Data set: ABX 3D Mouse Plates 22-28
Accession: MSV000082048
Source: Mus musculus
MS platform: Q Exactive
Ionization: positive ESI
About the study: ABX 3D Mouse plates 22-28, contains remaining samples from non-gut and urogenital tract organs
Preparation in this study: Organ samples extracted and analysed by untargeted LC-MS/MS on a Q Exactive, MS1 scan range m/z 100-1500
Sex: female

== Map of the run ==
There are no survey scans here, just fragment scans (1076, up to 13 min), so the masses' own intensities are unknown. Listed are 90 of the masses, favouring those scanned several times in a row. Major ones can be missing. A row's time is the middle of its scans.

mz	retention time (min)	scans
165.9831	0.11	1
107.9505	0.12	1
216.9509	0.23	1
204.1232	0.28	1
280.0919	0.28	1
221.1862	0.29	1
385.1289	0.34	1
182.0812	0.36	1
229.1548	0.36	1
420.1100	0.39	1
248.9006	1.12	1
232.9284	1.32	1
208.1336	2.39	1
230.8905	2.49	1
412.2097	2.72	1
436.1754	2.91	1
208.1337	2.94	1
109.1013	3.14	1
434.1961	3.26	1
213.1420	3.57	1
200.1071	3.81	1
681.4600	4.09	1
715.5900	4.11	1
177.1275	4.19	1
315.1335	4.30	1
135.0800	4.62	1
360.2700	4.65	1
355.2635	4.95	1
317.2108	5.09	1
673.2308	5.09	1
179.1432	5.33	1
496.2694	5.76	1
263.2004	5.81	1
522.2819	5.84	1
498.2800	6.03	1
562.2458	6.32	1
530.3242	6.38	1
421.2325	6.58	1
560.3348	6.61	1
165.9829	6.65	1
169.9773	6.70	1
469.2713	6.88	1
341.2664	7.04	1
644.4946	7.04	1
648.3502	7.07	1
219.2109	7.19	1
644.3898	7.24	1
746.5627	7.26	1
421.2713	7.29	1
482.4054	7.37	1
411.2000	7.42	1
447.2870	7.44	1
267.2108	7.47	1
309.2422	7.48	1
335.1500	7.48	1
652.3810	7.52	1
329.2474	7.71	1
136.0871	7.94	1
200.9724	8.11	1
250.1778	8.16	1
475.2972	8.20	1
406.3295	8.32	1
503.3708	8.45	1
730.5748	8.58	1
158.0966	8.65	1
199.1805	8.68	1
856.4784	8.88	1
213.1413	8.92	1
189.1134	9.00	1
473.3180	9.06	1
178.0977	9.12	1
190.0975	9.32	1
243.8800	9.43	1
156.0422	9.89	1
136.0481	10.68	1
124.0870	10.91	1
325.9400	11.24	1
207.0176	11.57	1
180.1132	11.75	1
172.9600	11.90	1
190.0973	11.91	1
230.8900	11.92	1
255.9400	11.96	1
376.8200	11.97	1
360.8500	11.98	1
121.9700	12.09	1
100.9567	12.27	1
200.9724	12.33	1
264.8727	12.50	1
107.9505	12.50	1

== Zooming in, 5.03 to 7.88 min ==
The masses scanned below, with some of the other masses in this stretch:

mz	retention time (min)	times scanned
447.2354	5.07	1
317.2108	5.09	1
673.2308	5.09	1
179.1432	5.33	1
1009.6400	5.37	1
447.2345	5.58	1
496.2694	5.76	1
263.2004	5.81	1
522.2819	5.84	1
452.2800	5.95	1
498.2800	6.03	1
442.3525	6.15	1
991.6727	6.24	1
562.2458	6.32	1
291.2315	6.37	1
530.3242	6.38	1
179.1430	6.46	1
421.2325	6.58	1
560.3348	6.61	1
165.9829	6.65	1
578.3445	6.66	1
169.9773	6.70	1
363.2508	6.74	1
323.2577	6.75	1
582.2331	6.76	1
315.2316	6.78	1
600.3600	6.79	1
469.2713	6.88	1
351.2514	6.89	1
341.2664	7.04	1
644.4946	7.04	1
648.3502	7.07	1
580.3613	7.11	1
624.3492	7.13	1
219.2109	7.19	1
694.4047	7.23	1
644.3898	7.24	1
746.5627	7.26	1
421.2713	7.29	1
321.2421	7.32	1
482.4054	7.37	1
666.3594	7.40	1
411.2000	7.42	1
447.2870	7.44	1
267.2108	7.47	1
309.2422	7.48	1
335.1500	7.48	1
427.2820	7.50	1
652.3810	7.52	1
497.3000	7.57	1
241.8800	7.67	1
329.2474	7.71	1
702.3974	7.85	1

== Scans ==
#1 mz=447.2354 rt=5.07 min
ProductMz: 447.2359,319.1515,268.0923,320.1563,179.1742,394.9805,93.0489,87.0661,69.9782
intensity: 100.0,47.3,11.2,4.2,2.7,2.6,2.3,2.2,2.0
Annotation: Tentative composition C23H36NaO7+.
Fragment ions: 319.1515: C16H24NaO5+ | 447.2359: C23H36NaO7+ precursor

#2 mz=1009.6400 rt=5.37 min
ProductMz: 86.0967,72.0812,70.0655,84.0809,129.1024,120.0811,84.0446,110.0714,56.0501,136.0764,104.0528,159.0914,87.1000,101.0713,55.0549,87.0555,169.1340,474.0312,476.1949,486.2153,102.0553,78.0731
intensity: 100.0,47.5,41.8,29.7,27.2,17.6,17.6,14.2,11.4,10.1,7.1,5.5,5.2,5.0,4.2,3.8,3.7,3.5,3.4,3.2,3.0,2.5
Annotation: Fragments with one fitting formula: 159.0914 C10H11N2+, 129.1024 C6H13N2O+, 120.0811 C8H10N+, 110.0714 C5H8N3+, 86.0967 C5H12N+, 84.0809 C5H10N+, 84.0446 C4H6NO+, 72.0812 C4H10N+, 70.0655 C4H8N+. Possible markers: 120.0811 (phenylalanine immonium), 86.0967 (leucine or isoleucine immonium), 84.0809 (lysine or pipecolate immonium).

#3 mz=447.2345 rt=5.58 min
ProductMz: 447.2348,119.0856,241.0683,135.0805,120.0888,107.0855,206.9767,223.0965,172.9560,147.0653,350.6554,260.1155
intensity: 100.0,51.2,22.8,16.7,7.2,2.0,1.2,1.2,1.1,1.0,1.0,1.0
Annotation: Tentative composition C23H36NaO7+. This ion alone may not settle the call.
Fragment ions: 119.0856: C9H11+ | 135.0805: C9H11O+ | 241.0683: C9H14NaO6+ | 447.2348: C23H36NaO7+ precursor

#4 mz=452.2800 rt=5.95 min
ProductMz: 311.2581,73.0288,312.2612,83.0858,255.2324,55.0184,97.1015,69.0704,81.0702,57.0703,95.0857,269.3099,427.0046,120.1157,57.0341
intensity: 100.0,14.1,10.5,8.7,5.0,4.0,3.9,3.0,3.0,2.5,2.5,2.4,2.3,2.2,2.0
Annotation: Candidate ion formulas, none certain: C28H38NO4+, score 0.82. Top candidate: [M+H]+ of C28H37NO4. If C28H38NO4+: assigned product ions: 255.2324 C16H31O2+, 83.0858 C6H11+, 73.0288 C3H5O2+.

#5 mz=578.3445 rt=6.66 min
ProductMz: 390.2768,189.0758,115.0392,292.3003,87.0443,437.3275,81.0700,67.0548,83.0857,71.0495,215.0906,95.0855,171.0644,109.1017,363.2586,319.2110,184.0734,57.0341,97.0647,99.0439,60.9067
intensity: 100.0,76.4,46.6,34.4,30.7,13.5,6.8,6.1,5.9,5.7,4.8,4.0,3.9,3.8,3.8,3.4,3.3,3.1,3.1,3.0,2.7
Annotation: Tentative composition C28H53NO9P+.
Fragment ions: 67.0548: C5H7+ | 71.0495: C4H7O+ | 81.0700: C6H9+ | 83.0857: C6H11+ | 87.0443: C4H7O2+ | 115.0392: C5H7O3+ | 189.0758: C8H13O5+ | 215.0906: C10H15O5+ | 292.3003: C20H38N+ | 390.2768: C20H41NO4P+ | 437.3275: C26H45O5+

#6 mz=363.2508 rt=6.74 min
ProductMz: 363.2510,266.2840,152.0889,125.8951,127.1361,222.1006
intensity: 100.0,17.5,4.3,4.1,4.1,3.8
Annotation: Tentative composition C20H36NaO4+. This scan alone may not settle the call.

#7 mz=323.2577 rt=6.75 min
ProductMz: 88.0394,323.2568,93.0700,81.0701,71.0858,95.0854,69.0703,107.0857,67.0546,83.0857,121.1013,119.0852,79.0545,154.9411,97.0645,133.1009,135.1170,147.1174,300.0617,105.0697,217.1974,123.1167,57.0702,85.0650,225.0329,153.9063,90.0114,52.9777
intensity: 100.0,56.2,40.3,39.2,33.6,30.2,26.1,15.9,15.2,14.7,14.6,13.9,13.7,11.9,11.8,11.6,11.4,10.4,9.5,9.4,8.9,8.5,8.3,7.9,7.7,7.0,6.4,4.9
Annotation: Ion formula C20H35O3+; adduct and structure open.
Fragment ions: 57.0702: C4H9+ | 67.0546: C5H7+ | 69.0703: C5H9+ | 71.0858: C5H11+ | 79.0545: C6H7+ | 81.0701: C6H9+ | 83.0857: C6H11+ | 85.0650: C5H9O+ | 93.0700: C7H9+ | 95.0854: C7H11+ | 97.0645: C6H9O+ | 105.0697: C8H9+ | 107.0857: C8H11+ | 119.0852: C9H11+ | 121.1013: C9H13+ | 123.1167: C9H15+ | 133.1009: C10H13+ | 135.1170: C10H15+ | 147.1174: C11H15+ | 323.2568: C20H35O3+ precursor

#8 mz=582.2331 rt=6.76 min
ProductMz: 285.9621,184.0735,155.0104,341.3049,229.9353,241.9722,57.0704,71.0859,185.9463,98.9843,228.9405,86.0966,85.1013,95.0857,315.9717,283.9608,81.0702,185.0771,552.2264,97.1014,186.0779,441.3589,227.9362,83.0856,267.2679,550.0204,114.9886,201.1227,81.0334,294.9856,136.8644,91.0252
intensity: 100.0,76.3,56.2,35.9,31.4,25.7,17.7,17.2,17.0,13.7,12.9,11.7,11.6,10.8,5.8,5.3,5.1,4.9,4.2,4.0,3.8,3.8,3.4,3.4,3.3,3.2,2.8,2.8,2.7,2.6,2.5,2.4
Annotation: Fragments with one fitting formula: 95.0857 C7H11+, 86.0966 C5H12N+, 85.1013 C6H13+, 81.0702 C6H9+, 71.0859 C5H11+, 57.0704 C4H9+.

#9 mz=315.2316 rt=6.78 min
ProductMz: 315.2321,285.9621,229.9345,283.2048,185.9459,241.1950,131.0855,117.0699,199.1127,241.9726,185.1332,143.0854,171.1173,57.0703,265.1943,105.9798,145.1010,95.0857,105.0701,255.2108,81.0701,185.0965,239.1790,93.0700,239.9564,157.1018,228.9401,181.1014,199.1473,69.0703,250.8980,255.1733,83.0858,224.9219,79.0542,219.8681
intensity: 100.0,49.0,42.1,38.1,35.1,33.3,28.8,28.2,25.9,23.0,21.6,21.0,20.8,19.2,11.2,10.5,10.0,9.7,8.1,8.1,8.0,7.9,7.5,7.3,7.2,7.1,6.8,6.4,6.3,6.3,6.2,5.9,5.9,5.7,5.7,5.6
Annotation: Ion formula C21H31O2+; adduct and structure open.
Fragment ions: 57.0703: C4H9+ | 69.0703: C5H9+ | 79.0542: C6H7+ | 81.0701: C6H9+ | 83.0858: C6H11+ | 93.0700: C7H9+ | 95.0857: C7H11+ | 105.0701: C8H9+ | 117.0699: C9H9+ | 131.0855: C10H11+ | 143.0854: C11H11+ | 145.1010: C11H13+ | 157.1018: C12H13+ | 171.1173: C13H15+ | 185.0965: C13H13O+ | 185.1332: C14H17+ | 199.1127: C14H15O+ | 239.1790: C18H23+ (loss of C3H8O2) | 241.1950: C18H25+ (loss of C3H6O2) | 255.2108: C19H27+ (loss of C2H4O2) | 315.2321: C21H31O2+ precursor

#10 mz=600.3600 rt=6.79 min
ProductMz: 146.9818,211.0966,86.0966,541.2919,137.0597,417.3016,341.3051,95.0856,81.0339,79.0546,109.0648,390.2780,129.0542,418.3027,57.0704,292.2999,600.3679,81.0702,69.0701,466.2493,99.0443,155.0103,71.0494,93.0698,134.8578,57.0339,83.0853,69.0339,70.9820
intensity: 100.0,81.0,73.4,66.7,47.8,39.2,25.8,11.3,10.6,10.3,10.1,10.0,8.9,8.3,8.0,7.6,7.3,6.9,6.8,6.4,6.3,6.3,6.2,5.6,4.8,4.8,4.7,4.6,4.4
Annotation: Fragments with one fitting formula: 129.0542 C6H9O3+, 109.0648 C7H9O+, 99.0443 C5H7O2+, 95.0856 C7H11+, 93.0698 C7H9+, 86.0966 C5H12N+, 81.0702 C6H9+, 81.0339 C5H5O+, 79.0546 C6H7+, 71.0494 C4H7O+, 69.0701 C5H9+, 57.0704 C4H9+. Possible markers: 86.0966 (leucine or isoleucine immonium).

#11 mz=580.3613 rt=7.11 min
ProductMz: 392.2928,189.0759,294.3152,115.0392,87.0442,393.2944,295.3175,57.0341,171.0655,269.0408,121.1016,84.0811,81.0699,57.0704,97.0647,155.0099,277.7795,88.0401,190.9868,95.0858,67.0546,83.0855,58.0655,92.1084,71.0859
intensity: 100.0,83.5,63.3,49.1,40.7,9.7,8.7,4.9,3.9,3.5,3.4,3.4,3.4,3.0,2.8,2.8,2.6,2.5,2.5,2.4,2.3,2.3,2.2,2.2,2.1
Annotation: Tentative composition C28H55NO9P+.
Fragment ions: 57.0341: C3H5O+ | 87.0442: C4H7O2+ | 115.0392: C5H7O3+ | 189.0759: C8H13O5+ | 294.3152: C20H40N+ | 392.2928: C20H43NO4P+

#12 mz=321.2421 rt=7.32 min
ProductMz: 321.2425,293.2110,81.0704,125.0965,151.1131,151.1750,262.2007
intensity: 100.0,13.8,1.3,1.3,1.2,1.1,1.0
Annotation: Tentative composition C20H33O3+.
Fragment ions: 81.0704: C6H9+ | 125.0965: C8H13O+ | 293.2110: C18H29O3+ (loss of C2H4) | 321.2425: C20H33O3+ precursor

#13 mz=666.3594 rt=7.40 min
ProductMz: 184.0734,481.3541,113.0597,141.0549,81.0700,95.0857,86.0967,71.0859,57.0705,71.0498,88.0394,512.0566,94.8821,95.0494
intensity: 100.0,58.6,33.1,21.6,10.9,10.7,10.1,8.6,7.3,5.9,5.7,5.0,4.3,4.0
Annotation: Tentatively the lipid PS 25:2;O2 (C31H56NO12P, [M+H]+).
Fragment ions: 57.0705: C4H9+ | 71.0498: C4H7O+ | 71.0859: C5H11+ | 81.0700: C6H9+ | 86.0967: C5H12N+ | 88.0394: C3H6NO2+ | 95.0494: C6H7O+ | 95.0857: C7H11+ | 113.0597: C6H9O2+ | 141.0549: C7H9O3+ | 184.0734: C5H15NO4P+ | 481.3541: C28H49O6+

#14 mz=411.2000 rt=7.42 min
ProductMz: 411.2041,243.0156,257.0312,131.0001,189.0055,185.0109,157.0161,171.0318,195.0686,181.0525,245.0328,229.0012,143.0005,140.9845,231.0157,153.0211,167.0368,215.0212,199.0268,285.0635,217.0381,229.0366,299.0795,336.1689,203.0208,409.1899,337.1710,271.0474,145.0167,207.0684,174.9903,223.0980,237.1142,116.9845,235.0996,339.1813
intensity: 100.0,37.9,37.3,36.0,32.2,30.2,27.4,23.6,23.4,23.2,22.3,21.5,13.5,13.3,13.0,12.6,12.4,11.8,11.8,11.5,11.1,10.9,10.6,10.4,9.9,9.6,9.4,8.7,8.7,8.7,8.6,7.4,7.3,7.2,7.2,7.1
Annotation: Losses from the precursor: C2H5NO2 to 336.1689.

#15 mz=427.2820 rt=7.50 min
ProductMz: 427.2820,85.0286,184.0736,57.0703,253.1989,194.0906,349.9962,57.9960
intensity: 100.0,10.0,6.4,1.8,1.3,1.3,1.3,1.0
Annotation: Candidate ion formulas, none certain: C20H44O7P+, score 0.30. Fragments with one fitting formula: 85.0286 C4H5O2+, 57.0703 C4H9+.

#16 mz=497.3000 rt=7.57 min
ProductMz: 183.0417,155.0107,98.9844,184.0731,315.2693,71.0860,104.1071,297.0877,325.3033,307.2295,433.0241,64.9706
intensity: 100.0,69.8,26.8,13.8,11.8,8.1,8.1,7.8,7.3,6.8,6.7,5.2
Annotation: Fragments with one fitting formula: 104.1071 C5H14NO+, 71.0860 C5H11+.

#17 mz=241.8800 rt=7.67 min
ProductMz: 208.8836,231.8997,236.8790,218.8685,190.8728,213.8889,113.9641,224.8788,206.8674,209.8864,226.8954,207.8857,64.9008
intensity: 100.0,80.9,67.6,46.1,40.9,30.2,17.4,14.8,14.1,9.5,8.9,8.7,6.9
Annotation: Likely inorganic or metal-containing ion.

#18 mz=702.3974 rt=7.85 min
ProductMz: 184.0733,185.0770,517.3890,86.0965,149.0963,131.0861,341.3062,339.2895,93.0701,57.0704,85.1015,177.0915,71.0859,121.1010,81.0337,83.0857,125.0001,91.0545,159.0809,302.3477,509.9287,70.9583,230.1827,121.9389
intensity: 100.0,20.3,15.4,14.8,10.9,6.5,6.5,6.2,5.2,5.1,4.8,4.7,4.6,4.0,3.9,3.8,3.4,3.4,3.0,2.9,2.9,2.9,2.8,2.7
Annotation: Fragments with one fitting formula: 149.0963 C10H13O+, 131.0861 C10H11+, 93.0701 C7H9+, 86.0965 C5H12N+, 57.0704 C4H9+.

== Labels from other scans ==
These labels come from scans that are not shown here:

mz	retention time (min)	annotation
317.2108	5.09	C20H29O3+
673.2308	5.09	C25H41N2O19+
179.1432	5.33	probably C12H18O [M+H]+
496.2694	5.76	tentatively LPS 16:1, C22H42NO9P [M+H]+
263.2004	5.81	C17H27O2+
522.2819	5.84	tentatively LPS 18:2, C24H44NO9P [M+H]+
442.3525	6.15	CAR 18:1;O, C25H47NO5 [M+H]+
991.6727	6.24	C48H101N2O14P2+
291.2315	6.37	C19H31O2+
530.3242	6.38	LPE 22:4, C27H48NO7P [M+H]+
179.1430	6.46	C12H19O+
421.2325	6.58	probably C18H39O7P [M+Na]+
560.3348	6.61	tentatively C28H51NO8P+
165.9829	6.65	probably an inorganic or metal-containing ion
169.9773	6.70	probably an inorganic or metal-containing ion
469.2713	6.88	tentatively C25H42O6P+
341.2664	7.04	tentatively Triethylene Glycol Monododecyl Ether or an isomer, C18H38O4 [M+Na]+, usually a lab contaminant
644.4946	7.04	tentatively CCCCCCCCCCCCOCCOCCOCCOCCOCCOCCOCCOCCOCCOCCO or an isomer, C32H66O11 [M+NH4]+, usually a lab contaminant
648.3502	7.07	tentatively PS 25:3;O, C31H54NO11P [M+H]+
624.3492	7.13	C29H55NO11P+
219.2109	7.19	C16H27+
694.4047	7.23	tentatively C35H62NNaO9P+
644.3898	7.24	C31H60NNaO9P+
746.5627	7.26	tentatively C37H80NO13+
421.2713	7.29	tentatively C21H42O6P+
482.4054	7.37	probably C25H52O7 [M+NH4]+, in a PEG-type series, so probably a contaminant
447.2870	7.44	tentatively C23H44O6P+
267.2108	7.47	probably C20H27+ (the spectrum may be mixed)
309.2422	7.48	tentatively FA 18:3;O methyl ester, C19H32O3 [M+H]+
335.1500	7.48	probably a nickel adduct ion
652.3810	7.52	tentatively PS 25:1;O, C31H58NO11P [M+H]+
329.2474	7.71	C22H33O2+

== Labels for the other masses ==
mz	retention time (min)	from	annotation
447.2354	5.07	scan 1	tentatively C23H36NaO7+
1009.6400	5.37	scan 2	unassigned
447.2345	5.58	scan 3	tentatively C23H36NaO7+
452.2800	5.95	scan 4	unassigned
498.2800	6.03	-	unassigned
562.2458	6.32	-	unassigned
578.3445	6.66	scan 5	tentatively C28H53NO9P+
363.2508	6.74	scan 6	tentatively C20H36NaO4+
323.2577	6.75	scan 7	C20H35O3+
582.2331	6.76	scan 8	unassigned
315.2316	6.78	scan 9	C21H31O2+
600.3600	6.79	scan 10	unassigned
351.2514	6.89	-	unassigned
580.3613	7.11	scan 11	tentatively C28H55NO9P+
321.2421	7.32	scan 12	tentatively C20H33O3+
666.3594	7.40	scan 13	tentatively PS 25:2;O2, C31H56NO12P [M+H]+
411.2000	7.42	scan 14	unassigned
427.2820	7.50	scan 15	unassigned
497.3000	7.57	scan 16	unassigned
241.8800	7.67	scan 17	probably an inorganic or metal-containing ion
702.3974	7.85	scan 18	unassigned